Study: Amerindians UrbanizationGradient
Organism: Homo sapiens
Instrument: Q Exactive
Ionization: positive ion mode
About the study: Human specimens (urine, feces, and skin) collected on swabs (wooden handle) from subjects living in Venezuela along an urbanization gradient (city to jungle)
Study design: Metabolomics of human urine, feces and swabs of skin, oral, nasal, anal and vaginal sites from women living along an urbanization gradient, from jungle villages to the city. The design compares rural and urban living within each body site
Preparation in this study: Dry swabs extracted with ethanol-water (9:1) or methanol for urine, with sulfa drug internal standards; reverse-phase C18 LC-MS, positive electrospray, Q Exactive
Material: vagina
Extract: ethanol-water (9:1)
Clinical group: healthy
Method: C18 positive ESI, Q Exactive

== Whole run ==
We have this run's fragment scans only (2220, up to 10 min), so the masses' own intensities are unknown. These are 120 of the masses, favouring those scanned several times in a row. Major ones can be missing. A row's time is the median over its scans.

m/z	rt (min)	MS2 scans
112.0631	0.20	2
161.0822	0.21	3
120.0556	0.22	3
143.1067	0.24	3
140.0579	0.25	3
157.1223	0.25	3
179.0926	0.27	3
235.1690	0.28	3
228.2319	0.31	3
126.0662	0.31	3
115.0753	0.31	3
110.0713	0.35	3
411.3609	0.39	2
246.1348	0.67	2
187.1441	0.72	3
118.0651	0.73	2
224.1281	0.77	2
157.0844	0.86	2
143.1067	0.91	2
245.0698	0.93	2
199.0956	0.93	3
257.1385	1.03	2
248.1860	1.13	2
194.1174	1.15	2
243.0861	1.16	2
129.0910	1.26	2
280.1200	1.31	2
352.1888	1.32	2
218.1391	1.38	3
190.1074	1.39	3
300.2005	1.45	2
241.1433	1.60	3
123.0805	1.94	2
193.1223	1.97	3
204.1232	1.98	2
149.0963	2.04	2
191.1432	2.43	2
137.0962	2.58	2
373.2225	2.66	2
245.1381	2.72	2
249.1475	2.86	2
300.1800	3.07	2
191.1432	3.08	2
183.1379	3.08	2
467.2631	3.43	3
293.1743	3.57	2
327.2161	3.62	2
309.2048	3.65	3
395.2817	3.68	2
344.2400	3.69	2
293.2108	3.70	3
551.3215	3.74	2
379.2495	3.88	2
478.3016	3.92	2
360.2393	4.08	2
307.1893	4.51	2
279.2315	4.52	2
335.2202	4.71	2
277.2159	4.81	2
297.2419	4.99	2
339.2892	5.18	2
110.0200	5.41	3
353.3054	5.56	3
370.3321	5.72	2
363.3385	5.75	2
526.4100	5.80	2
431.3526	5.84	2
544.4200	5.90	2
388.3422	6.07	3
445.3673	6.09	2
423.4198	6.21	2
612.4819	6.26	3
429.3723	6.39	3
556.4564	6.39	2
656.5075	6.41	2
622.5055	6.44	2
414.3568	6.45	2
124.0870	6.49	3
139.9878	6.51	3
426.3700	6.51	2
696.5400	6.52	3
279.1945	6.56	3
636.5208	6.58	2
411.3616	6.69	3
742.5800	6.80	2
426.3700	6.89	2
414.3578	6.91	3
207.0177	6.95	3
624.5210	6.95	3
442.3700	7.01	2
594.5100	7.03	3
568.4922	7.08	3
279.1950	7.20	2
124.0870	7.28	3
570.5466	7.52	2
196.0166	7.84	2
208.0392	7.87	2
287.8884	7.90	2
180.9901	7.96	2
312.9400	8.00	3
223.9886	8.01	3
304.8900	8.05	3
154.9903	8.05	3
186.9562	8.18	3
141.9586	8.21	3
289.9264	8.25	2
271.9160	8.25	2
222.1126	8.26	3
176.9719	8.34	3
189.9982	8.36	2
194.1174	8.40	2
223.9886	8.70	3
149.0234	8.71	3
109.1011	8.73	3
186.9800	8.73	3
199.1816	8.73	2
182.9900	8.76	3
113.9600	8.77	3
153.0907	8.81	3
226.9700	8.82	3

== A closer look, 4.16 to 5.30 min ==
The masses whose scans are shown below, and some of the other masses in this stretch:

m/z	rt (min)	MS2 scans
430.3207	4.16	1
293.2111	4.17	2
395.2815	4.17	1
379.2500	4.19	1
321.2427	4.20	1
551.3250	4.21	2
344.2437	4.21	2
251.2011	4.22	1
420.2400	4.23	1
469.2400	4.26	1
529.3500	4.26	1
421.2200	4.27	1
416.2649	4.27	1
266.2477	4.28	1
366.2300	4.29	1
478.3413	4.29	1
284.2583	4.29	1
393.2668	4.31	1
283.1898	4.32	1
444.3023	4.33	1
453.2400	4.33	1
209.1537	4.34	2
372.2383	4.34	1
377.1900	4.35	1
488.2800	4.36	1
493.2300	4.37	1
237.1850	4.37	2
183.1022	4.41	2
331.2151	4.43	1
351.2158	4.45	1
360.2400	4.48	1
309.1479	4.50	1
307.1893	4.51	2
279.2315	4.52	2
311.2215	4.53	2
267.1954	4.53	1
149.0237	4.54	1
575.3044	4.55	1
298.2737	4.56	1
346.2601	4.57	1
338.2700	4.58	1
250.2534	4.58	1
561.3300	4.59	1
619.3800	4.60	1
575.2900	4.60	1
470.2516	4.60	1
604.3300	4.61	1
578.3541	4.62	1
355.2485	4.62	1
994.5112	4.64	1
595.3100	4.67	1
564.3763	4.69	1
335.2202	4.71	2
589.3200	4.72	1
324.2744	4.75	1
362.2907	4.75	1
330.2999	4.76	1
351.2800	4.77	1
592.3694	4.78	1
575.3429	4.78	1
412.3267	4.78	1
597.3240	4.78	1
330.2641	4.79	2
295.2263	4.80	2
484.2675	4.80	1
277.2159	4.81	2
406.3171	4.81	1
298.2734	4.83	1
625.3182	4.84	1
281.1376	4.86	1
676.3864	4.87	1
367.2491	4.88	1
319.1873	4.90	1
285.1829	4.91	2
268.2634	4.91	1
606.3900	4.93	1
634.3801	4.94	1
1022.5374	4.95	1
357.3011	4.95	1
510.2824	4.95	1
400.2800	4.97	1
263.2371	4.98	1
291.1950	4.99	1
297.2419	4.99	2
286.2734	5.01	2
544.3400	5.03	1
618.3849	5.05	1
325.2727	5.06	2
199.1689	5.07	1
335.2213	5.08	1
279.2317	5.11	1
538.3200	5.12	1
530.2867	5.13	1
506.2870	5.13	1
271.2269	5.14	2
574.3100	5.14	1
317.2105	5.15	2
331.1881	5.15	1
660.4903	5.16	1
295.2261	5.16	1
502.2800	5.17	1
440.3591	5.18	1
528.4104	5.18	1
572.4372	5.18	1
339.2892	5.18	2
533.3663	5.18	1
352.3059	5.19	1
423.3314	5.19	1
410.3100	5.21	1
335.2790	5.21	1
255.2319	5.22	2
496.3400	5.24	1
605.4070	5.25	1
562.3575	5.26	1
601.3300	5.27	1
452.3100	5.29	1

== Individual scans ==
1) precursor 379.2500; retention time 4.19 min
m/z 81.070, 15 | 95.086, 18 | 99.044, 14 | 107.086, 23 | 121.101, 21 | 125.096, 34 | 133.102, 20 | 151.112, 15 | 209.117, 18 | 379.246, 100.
Ion C22H35O5+, likely [M+H]+ of C22H34O5; structure open.
Annotated peaks:
  81.070 C6H9+
  95.086 C7H11+
  99.044 C5H7O2+
  107.086 C8H11+
  151.112 C10H15O+
  209.117 C12H17O3+
  379.246 C22H35O5+ precursor

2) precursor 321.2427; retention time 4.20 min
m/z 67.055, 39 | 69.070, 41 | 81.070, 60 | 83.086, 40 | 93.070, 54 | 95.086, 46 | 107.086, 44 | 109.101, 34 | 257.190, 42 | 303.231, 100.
Ion formula C20H33O3+; adduct and structure open.
Annotated peaks:
  67.055 C5H7+
  69.070 C5H9+
  81.070 C6H9+
  83.086 C6H11+
  93.070 C7H9+
  95.086 C7H11+
  107.086 C8H11+
  109.101 C8H13+
  257.190 C18H25O+
  303.231 C20H31O2+ (H2O lost)

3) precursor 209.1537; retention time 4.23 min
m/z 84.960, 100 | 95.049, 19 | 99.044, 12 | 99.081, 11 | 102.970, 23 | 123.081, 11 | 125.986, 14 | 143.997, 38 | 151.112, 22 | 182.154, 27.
Ion formula C13H21O2+; adduct and structure open. A better scan would help confirm this. Much of the strong signal is not assigned to this ion.

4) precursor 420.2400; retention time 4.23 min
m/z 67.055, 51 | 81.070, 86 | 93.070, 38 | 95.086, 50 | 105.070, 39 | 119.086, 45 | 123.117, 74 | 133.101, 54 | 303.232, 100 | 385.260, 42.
Fragments with one fitting formula: 123.117 C9H15+, 119.086 C9H11+, 105.070 C8H9+, 95.086 C7H11+, 93.070 C7H9+, 81.070 C6H9+, 67.055 C5H7+. Tentative formulas, best first: C23H34NO6+, score 0.20.

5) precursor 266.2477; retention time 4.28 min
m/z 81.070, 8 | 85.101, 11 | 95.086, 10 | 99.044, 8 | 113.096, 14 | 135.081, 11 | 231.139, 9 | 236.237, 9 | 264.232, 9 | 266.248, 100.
Best ion formula, uncertain: C17H32NO+.
Annotated peaks:
  81.070 C6H9+
  85.101 C6H13+
  95.086 C7H11+
  113.096 C7H13O+
  135.081 C9H11O+
  236.237 C16H30N+ (CH2O lost)
  266.248 C17H32NO+ precursor

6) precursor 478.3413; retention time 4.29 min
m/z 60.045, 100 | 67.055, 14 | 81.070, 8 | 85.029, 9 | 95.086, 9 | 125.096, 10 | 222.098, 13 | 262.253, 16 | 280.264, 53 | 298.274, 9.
Fragments with one fitting formula: 95.086 C7H11+, 85.029 C4H5O2+, 81.070 C6H9+, 67.055 C5H7+, 60.045 C2H6NO+.

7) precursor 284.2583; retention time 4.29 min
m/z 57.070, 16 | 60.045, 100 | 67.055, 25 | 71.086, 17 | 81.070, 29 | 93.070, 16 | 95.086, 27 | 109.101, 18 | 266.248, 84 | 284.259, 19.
Ion formula C17H34NO2+; adduct and structure open.
Annotated peaks:
  57.070 C4H9+
  60.045 C2H6NO+
  67.055 C5H7+
  71.086 C5H11+
  81.070 C6H9+
  93.070 C7H9+
  95.086 C7H11+
  109.101 C8H13+
  266.248 C17H32NO+ (H2O lost)
  284.259 C17H34NO2+ precursor

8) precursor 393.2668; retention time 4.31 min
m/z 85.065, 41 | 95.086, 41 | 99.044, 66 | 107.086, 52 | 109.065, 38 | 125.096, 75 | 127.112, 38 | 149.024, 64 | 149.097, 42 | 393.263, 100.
Best ion formula, uncertain: C23H37O5+.
Annotated peaks:
  85.065 C5H9O+
  95.086 C7H11+
  99.044 C5H7O2+
  107.086 C8H11+
  109.065 C7H9O+
  127.112 C8H15O+
  149.024 C8H5O3+
  149.097 C10H13O+
  393.263 C23H37O5+ precursor

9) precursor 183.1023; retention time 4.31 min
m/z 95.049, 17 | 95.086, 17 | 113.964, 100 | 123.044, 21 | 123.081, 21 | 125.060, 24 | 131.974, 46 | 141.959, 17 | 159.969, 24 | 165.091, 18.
Ion C10H15O3+, likely [M+H]+ of C10H14O3; structure open. Much of the strong signal is not assigned to this ion.

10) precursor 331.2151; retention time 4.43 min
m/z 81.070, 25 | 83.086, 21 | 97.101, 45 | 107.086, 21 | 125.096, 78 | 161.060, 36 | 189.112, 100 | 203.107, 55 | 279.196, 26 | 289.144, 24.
Fragments with one fitting formula: 107.086 C8H11+, 97.101 C7H13+, 83.086 C6H11+, 81.070 C6H9+.

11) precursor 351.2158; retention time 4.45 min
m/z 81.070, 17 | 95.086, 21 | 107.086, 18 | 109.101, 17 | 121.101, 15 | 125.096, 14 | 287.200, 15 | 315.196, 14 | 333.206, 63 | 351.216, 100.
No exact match. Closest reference: FA 18:2;O3 ([M+H-2H2O]+ 293.2111), shifted by +58.0055 (+C2H2O2). That gives C20H31O5+. The link is tentative.
Annotated peaks:
  81.070 C6H9+
  95.086 C7H11+
  107.086 C8H11+
  109.101 C8H13+
  287.200 C19H27O2+ (CH2O2 + H2O lost)
  315.196 C20H27O3+ (2 H2O lost)
  333.206 C20H29O4+ (H2O lost)
  351.216 C20H31O5+ precursor

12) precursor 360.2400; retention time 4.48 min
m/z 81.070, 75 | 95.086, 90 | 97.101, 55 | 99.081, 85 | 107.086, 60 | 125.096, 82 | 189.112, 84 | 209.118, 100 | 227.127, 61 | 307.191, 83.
Ion formula C18H34NO6+; adduct and structure open.
Annotated peaks:
  81.070 C6H9+
  95.086 C7H11+
  97.101 C7H13+
  99.081 C6H11O+
  107.086 C8H11+
  189.112 C9H17O4+
  227.127 C12H19O4+
  307.191 C18H27O4+ (2 H2O + NH3 lost)

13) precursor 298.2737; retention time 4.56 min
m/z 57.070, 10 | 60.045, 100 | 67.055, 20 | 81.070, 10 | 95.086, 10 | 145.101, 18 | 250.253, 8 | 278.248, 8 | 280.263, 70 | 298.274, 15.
A weak lead: SPB 18:2;O2, C18H35NO2, [M+H]+.
Annotated peaks:
  57.070 C4H9+
  60.045 C2H6NO+
  67.055 C5H7+
  81.070 C6H9+
  95.086 C7H11+
  145.101 C11H13+
  250.253 C17H32N+ (CH4O2 lost)
  280.263 C18H34NO+ (H2O lost)
  298.274 C18H36NO2+ precursor

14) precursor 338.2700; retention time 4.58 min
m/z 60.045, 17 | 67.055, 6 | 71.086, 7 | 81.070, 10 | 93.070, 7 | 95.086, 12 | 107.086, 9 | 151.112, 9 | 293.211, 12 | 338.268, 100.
Ion formula C20H36NO3+; adduct and structure open.
Annotated peaks:
  67.055 C5H7+
  71.086 C5H11+
  81.070 C6H9+
  93.070 C7H9+
  95.086 C7H11+
  107.086 C8H11+
  151.112 C10H15O+
  293.211 C18H29O3+ (C2H7N lost)
  338.268 C20H36NO3+ precursor

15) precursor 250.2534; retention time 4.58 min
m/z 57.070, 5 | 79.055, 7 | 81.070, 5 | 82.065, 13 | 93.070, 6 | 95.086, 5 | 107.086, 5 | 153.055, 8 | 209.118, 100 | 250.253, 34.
Best ion formula, uncertain: C17H32N+. May be an in-source fragment. Much of the strong signal is not assigned to this ion.

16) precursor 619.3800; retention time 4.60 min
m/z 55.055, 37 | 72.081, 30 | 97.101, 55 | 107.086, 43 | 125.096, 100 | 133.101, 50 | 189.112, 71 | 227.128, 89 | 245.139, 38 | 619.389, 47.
Ion formula C30H55N2O11+; adduct and structure open. This ion alone may not settle the call.
Annotated peaks:
  55.055 C4H7+
  72.081 C4H10N+
  97.101 C7H13+
  107.086 C8H11+
  189.112 C9H17O4+
  227.128 C12H19O4+
  245.139 C12H21O5+

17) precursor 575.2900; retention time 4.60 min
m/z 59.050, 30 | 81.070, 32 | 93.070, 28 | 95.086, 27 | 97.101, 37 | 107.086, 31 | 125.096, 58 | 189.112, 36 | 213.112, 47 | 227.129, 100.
Fragments with one fitting formula: 107.086 C8H11+, 97.101 C7H13+, 95.086 C7H11+, 93.070 C7H9+, 81.070 C6H9+, 59.050 C3H7O+. Tentative formulas, best first: C24H47O15+, score 0.45.

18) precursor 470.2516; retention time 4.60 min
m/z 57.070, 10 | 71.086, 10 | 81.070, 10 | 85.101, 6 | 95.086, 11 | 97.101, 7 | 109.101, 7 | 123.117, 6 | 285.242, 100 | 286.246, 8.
Ion formula C20H41NO9P+; adduct and structure open. Class: Glycerophospholipids.
Annotated peaks:
  57.070 C4H9+
  71.086 C5H11+
  81.070 C6H9+
  85.101 C6H13+
  95.086 C7H11+
  97.101 C7H13+
  109.101 C8H13+
  123.117 C9H15+
  285.242 C17H33O3+

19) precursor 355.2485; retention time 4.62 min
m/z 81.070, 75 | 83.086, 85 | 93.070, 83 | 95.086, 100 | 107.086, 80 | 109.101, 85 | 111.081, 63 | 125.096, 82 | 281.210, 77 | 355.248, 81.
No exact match. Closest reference: FA 18:2;O ([M+H]+ 297.2424), shifted by +58.0055 (+C2H2O2). So [M+H]+ of C20H34O5. Treat the relationship as a lead only.
Annotated peaks:
  81.070 C6H9+
  83.086 C6H11+
  93.070 C7H9+
  95.086 C7H11+
  107.086 C8H11+
  109.101 C8H13+
  111.081 C7H11O+
  355.248 C20H35O5+ precursor

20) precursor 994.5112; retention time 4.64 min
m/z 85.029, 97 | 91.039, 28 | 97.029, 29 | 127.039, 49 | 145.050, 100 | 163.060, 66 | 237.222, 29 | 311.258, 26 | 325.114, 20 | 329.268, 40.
Fragments with one fitting formula: 127.039 C6H7O3+, 97.029 C5H5O2+, 91.039 C3H7O3+, 85.029 C4H5O2+.

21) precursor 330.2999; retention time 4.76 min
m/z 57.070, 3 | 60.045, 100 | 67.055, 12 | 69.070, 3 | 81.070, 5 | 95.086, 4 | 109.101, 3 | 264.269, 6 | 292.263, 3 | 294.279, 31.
Ion C19H40NO3+, likely [M+H]+ of C19H39NO3; structure open.
Ranked candidates for C19H39NO3 [M+H]+:
  Penaresidin A, CCC(C)C(O)CCCCCCCCCCC1NC(CO)C1O, p=0.06
  CCC(C)CC(O)CCCCCCCCCC1NC(CO)C1O, p=0.04
  something else, p=0.90
Annotated peaks:
  60.045 C2H6NO+
  67.055 C5H7+
  81.070 C6H9+
  95.086 C7H11+
  264.269 C18H34N+
  294.279 C19H36NO+ (2 H2O lost)

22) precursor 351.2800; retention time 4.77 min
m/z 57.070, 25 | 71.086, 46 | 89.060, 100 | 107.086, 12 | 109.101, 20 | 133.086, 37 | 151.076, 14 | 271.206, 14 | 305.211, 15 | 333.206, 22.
Fragments with one fitting formula: 151.076 C9H11O2+, 109.101 C8H13+, 107.086 C8H11+, 89.060 C4H9O2+, 71.086 C5H11+, 57.070 C4H9+. Possible markers: 89.060 (polyethylene glycol unit).

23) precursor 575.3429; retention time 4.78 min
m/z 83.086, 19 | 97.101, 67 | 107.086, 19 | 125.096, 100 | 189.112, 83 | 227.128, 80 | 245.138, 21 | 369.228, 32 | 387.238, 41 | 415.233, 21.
Best ion formula, uncertain: C29H51O11+.
Annotated peaks:
  83.086 C6H11+
  97.101 C7H13+
  107.086 C8H11+
  189.112 C9H17O4+
  227.128 C12H19O4+
  245.138 C12H21O5+
  369.228 C20H33O6+
  387.238 C20H35O7+
  415.233 C21H35O8+

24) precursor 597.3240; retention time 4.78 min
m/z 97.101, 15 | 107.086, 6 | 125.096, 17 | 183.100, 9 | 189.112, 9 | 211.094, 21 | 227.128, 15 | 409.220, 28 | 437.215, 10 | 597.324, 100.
Best ion formula, uncertain: C29H50NaO11+.
Annotated peaks:
  97.101 C7H13+
  107.086 C8H11+
  183.100 C8H16NaO3+
  189.112 C9H17O4+
  211.094 C9H16NaO4+
  227.128 C12H19O4+
  409.220 C20H34NaO7+
  437.215 C21H34NaO8+
  597.324 C29H50NaO11+ precursor

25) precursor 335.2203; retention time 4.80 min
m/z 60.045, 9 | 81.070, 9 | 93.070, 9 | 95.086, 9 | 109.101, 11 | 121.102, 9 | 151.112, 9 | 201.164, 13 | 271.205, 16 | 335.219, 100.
Mass differences fit CH2O2 + H2O to 271.205. Fragments with one fitting formula: 151.112 C10H15O+, 109.101 C8H13+, 95.086 C7H11+, 93.070 C7H9+, 81.070 C6H9+, 60.045 C2H6NO+.

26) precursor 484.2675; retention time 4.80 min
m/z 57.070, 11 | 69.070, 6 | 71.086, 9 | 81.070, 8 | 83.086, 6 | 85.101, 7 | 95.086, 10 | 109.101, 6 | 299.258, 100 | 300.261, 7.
Ion formula C21H43NO9P+; adduct and structure open. Class: Glycerophospholipids.
Annotated peaks:
  57.070 C4H9+
  69.070 C5H9+
  71.086 C5H11+
  81.070 C6H9+
  83.086 C6H11+
  85.101 C6H13+
  95.086 C7H11+
  109.101 C8H13+
  299.258 C18H35O3+

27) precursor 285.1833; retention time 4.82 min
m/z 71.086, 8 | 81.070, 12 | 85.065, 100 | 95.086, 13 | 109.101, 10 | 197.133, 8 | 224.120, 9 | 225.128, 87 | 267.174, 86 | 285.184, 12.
Best ion formula, uncertain: C19H25O2+.
Annotated peaks:
  71.086 C5H11+
  81.070 C6H9+
  85.065 C5H9O+
  95.086 C7H11+
  109.101 C8H13+
  197.133 C15H17+ (C4H8O2 lost)
  225.128 C16H17O+ (C3H8O lost)
  267.174 C19H23O+ (H2O lost)
  285.184 C19H25O2+ precursor

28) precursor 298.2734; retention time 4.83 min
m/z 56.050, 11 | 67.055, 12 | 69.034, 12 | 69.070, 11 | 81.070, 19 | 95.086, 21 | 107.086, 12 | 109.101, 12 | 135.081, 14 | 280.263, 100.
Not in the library, but it fragments like SPB 17:1;O2 offset by +12.0000 = +C. Likely C18H35NO2, observed as [M+H]+. Treat the relationship as a lead only.
Annotated peaks:
  56.050 C3H6N+
  67.055 C5H7+
  69.034 C4H5O+
  69.070 C5H9+
  81.070 C6H9+
  95.086 C7H11+
  107.086 C8H11+
  109.101 C8H13+
  280.263 C18H34NO+ (H2O lost)

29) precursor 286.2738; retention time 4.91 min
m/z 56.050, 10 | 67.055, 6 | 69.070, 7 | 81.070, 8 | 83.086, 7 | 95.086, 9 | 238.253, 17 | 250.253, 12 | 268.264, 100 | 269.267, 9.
Ion C17H36NO2+, likely [M+H]+ of C17H35NO2; structure open. Class: Organooxygen compounds.
Annotated peaks:
  56.050 C3H6N+
  67.055 C5H7+
  69.070 C5H9+
  81.070 C6H9+
  83.086 C6H11+
  95.086 C7H11+
  238.253 C16H32N+ (CH4O2 lost)
  250.253 C17H32N+ (2 H2O lost)
  268.264 C17H34NO+ (H2O lost)

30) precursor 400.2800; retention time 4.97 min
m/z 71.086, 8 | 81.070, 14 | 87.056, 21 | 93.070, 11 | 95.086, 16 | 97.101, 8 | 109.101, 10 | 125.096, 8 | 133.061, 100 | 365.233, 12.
Tentatively CCCCCCCCCCCCCC(=O)NCC(=O)NC(CC(N)=O)C(=O)O or a related isomer (C20H37N3O5, [M+H]+). Class: Carboxylic acids and derivatives.
Annotated peaks:
  71.086 C5H11+
  81.070 C6H9+
  87.056 C3H7N2O+
  93.070 C7H9+
  95.086 C7H11+
  97.101 C7H13+
  109.101 C8H13+
  133.061 C4H9N2O3+

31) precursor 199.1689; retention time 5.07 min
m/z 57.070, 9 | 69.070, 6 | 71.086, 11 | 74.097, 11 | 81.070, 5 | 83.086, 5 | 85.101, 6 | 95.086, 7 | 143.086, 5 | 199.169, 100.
Ion C12H23O2+, likely [M+H]+ of C12H22O2; structure open.
Annotated peaks:
  57.070 C4H9+
  69.070 C5H9+
  71.086 C5H11+
  81.070 C6H9+
  83.086 C6H11+
  85.101 C6H13+
  95.086 C7H11+
  199.169 C12H23O2+ precursor

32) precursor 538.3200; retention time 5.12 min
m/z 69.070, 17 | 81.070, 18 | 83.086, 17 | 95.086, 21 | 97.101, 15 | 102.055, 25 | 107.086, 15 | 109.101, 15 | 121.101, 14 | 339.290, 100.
Tentative formulas, best first: C29H48NO6S+, score 0.70; C25H48NO11+, score 0.09. If C29H48NO6S+: peaks explained: 339.290 C21H39O3+, 109.101 C8H13+, 107.086 C8H11+, 102.055 C4H8NO2+, 97.101 C7H13+, 95.086 C7H11+, 83.086 C6H11+, 81.070 C6H9+, 69.070 C5H9+.

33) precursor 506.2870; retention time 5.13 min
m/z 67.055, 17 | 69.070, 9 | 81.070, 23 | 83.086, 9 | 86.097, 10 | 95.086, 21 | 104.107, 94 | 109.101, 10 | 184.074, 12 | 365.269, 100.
Best ion formula, uncertain: C24H45NO8P+. Class: Glycerophospholipids.
Annotated peaks:
  67.055 C5H7+
  69.070 C5H9+
  81.070 C6H9+
  83.086 C6H11+
  86.097 C5H12N+
  95.086 C7H11+
  104.107 C5H14NO+
  109.101 C8H13+
  184.074 C5H15NO4P+
  365.269 C22H37O4+

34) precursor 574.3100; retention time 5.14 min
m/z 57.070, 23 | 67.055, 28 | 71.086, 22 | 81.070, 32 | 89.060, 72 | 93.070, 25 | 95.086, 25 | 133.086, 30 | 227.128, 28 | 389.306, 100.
Fragments with one fitting formula: 95.086 C7H11+, 93.070 C7H9+, 89.060 C4H9O2+, 81.070 C6H9+, 71.086 C5H11+, 67.055 C5H7+, 57.070 C4H9+. Possible markers: 89.060 (polyethylene glycol unit).

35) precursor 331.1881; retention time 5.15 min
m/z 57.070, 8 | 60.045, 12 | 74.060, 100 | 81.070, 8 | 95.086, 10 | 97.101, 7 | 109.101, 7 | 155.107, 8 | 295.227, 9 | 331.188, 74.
Best ion formula, uncertain: C18H28NaO4+. A better scan would help confirm this. Much of the strong signal is not assigned to this ion.

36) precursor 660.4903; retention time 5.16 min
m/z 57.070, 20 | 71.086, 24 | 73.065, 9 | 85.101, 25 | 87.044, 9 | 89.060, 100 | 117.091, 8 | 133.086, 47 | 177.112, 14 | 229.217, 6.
Tentatively CCCCCCCCCCOCCOCCOCCOCCOCCOCCOCCOCCOCCOCCOCCO or a related isomer (C32H66O12, [M+NH4]+). Class: Organooxygen compounds.
Annotated peaks:
  57.070 C4H9+
  71.086 C5H11+
  73.065 C4H9O+
  85.101 C6H13+
  87.044 C4H7O2+
  89.060 C4H9O2+
  117.091 C6H13O2+
  177.112 C8H17O4+
  229.217 C14H29O2+

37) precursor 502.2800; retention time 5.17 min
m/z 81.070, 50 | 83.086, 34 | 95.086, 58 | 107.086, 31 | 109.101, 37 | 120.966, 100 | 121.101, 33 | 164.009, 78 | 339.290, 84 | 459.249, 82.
Fragments with one fitting formula: 109.101 C8H13+, 107.086 C8H11+, 95.086 C7H11+, 83.086 C6H11+, 81.070 C6H9+.

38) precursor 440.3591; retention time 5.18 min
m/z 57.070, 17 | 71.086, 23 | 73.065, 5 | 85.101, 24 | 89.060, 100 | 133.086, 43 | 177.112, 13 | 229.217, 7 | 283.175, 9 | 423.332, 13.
Tentatively CCCCCCCCCCOCCOCCOCCOCCOCCOCCO or a related isomer (C22H46O7, [M+NH4]+). Class: Organooxygen compounds.
Annotated peaks:
  57.070 C4H9+
  71.086 C5H11+
  73.065 C4H9O+
  85.101 C6H13+
  89.060 C4H9O2+
  177.112 C8H17O4+
  229.217 C14H29O2+
  283.175 C12H27O7+
  423.332 C22H47O7+ (NH3 lost)

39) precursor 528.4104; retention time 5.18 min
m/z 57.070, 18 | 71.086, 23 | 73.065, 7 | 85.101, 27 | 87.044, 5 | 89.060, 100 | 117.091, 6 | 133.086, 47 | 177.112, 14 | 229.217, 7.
Likely CCCCCCCCCCOCCOCCOCCOCCOCCOCCOCCOCCO or a close isomer (C26H54O9, [M+NH4]+). Class: Organooxygen compounds.
Annotated peaks:
  57.070 C4H9+
  71.086 C5H11+
  73.065 C4H9O+
  85.101 C6H13+
  87.044 C4H7O2+
  89.060 C4H9O2+
  117.091 C6H13O2+
  177.112 C8H17O4+
  229.217 C14H29O2+

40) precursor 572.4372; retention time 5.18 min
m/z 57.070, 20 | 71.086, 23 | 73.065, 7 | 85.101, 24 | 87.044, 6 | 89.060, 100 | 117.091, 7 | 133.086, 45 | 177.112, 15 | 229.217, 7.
Tentatively CCCCCCCCCCOCCOCCOCCOCCOCCOCCOCCOCCOCCO or a related isomer (C28H58O10, [M+NH4]+). Class: Organooxygen compounds.
Annotated peaks:
  57.070 C4H9+
  71.086 C5H11+
  73.065 C4H9O+
  85.101 C6H13+
  87.044 C4H7O2+
  89.060 C4H9O2+
  117.091 C6H13O2+
  177.112 C8H17O4+
  229.217 C14H29O2+

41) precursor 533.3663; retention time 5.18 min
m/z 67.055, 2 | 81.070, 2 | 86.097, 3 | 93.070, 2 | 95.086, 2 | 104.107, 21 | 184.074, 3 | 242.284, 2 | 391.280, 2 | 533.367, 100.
Appears at about the same time as scan 39, and together they fit one molecule, C26H54O9, as [M+NH4]+ there and [M+Na]+ here. Going by this scan only: Fragments with one fitting formula: 104.107 C5H14NO+, 95.086 C7H11+, 93.070 C7H9+, 86.097 C5H12N+, 81.070 C6H9+, 67.055 C5H7+. Possible markers: 104.107 (choline).

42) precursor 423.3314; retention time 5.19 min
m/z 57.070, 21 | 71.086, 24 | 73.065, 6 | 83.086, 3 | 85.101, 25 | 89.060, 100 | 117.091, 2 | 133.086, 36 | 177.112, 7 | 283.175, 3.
Appears at about the same time as scan 38, and together they fit one molecule, C22H46O7, as [M+NH4]+ there and [M+H]+ here. Tentatively CCCCCCCCCCOCCOCCOCCOCCOCCOCCO or a related isomer (C22H46O7, [M+H]+). Class: Organooxygen compounds.
Annotated peaks:
  57.070 C4H9+
  71.086 C5H11+
  73.065 C4H9O+
  85.101 C6H13+
  89.060 C4H9O2+
  177.112 C8H17O4+

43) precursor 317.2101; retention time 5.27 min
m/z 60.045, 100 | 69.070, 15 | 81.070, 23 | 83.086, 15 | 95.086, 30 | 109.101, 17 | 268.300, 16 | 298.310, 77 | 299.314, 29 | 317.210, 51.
Best ion formula, uncertain: C18H30NaO3+.

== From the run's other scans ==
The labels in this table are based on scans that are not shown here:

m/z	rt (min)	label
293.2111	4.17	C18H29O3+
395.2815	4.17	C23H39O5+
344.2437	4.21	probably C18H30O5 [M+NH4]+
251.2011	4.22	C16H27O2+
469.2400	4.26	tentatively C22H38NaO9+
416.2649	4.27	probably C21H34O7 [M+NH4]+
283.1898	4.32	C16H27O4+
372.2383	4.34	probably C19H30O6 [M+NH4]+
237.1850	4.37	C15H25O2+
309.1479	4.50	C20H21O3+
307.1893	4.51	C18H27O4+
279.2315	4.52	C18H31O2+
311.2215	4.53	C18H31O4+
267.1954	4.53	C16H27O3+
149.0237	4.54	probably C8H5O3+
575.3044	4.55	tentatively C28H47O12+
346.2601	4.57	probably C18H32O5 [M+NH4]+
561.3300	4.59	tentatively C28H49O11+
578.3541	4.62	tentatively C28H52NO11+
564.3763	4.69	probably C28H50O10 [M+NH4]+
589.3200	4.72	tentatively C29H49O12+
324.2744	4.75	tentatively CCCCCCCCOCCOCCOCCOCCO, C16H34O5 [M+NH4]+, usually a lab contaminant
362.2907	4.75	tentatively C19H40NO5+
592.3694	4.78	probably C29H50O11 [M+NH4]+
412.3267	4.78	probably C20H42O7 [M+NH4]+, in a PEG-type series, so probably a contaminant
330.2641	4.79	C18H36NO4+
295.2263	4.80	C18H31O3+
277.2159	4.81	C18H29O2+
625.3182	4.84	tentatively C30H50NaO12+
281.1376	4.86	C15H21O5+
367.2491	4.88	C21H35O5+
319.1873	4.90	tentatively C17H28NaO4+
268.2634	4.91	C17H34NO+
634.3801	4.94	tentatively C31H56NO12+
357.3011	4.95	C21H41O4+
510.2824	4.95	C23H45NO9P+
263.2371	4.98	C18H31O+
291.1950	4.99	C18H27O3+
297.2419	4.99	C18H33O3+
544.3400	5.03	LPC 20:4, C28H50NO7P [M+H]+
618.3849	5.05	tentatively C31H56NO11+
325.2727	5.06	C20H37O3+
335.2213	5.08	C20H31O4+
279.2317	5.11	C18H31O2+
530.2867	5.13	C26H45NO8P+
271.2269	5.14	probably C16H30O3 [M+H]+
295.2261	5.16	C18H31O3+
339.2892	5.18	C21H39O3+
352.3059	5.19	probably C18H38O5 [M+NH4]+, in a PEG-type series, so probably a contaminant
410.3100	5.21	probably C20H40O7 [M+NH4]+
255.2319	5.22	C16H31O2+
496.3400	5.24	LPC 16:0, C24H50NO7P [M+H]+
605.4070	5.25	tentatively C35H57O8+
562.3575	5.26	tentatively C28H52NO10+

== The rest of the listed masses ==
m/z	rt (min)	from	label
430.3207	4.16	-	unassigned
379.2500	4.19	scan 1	probably C22H34O5 [M+H]+
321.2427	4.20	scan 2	C20H33O3+
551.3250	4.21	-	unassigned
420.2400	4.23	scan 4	unassigned
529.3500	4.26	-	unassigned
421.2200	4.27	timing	probably [M+Na]+ of the molecule that gives 416.2649 (C21H34O7)
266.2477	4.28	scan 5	tentatively C17H32NO+
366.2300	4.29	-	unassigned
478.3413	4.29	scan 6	unassigned
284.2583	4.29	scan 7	C17H34NO2+
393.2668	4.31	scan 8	tentatively C23H37O5+
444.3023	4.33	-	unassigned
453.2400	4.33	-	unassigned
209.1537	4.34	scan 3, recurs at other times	probably C13H21O2+ (the spectrum may be mixed) (perhaps background, or a peak's tail)
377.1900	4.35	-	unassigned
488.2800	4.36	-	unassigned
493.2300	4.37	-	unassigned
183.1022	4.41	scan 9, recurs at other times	probably C10H14O3 [M+H]+ (the spectrum may be mixed) (perhaps background, or a peak's tail)
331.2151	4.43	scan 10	unassigned
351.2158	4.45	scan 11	C20H31O5+
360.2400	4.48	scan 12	C18H34NO6+
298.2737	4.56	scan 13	tentatively SPB 18:2;O2, C18H35NO2 [M+H]+
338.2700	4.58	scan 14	C20H36NO3+
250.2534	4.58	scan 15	tentatively C17H32N+ (the spectrum may be mixed)
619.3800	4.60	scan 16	probably C30H55N2O11+
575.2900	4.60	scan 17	unassigned
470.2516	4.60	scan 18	C20H41NO9P+
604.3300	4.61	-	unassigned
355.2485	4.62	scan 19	probably C20H34O5 [M+H]+
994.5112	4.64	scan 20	unassigned
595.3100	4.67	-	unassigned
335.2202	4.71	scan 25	unassigned
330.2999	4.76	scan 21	probably C19H39NO3 [M+H]+
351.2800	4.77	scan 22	unassigned
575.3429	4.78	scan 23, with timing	probably [M+H]+ of the molecule that gives 592.3694 (C29H50O11)
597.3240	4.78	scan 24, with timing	probably [M+Na]+ of the molecule that gives 592.3694 (C29H50O11)
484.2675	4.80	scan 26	C21H43NO9P+
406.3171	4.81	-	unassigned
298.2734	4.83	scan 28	probably C18H35NO2 [M+H]+
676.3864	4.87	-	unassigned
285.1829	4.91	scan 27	tentatively C19H25O2+
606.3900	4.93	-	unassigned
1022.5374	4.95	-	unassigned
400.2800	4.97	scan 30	tentatively CCCCCCCCCCCCCC(=O)NCC(=O)NC(CC(N)=O)C(=O)O or an isomer, C20H37N3O5 [M+H]+
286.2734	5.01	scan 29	probably C17H35NO2 [M+H]+
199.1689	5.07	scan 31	probably C12H22O2 [M+H]+
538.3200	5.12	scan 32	unassigned
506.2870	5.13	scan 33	tentatively C24H45NO8P+
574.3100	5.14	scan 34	unassigned
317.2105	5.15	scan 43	tentatively C18H30NaO3+
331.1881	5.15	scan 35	tentatively C18H28NaO4+ (the spectrum may be mixed)
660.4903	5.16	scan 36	tentatively CCCCCCCCCCOCCOCCOCCOCCOCCOCCOCCOCCOCCOCCOCCO or an isomer, C32H66O12 [M+NH4]+, usually a lab contaminant
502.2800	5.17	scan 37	unassigned
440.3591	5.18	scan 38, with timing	probably [M+NH4]+ of the molecule that gives 423.3314 (tentatively CCCCCCCCCCOCCOCCOCCOCCOCCOCCO or an isomer), usually a lab contaminant
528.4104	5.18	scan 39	likely CCCCCCCCCCOCCOCCOCCOCCOCCOCCOCCOCCO or an isomer, C26H54O9 [M+NH4]+, usually a lab contaminant
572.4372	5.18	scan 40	tentatively CCCCCCCCCCOCCOCCOCCOCCOCCOCCOCCOCCOCCO or an isomer, C28H58O10 [M+NH4]+, usually a lab contaminant
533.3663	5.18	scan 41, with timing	probably [M+Na]+ of the molecule that gives 528.4104 (likely CCCCCCCCCCOCCOCCOCCOCCOCCOCCOCCOCCO or an isomer), usually a lab contaminant
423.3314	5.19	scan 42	tentatively CCCCCCCCCCOCCOCCOCCOCCOCCOCCO or an isomer, C22H46O7 [M+H]+, usually a lab contaminant
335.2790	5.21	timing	probably [M+H]+ of the molecule that gives 352.3059 (C18H38O5), in a PEG-type series, so probably a contaminant
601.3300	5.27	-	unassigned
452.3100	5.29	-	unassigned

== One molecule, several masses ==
- At 4.27 min, 2 masses probably come from one molecule, C21H34O7: 416.2649 [M+NH4]+ and 421.2200 [M+Na]+.
- At 4.78 min, 3 masses probably come from one molecule, C29H50O11: 592.3694 [M+NH4]+, 575.3429 [M+H]+ and 597.3240 [M+Na]+.
- At 5.18 min, 2 masses probably come from one molecule, likely CCCCCCCCCCOCCOCCOCCOCCOCCOCCOCCOCCO or an isomer (C26H54O9), usually a lab contaminant: 528.4104 [M+NH4]+ and 533.3663 [M+Na]+.
- At 5.19 min, 2 masses probably come from one molecule, C18H38O5, in a PEG-type series, so probably a contaminant: 352.3059 [M+NH4]+ and 335.2790 [M+H]+.
- At 5.19 min, 2 masses probably come from one molecule, tentatively CCCCCCCCCCOCCOCCOCCOCCOCCOCCO or an isomer (C22H46O7), usually a lab contaminant: 423.3314 [M+H]+ and 440.3591 [M+NH4]+.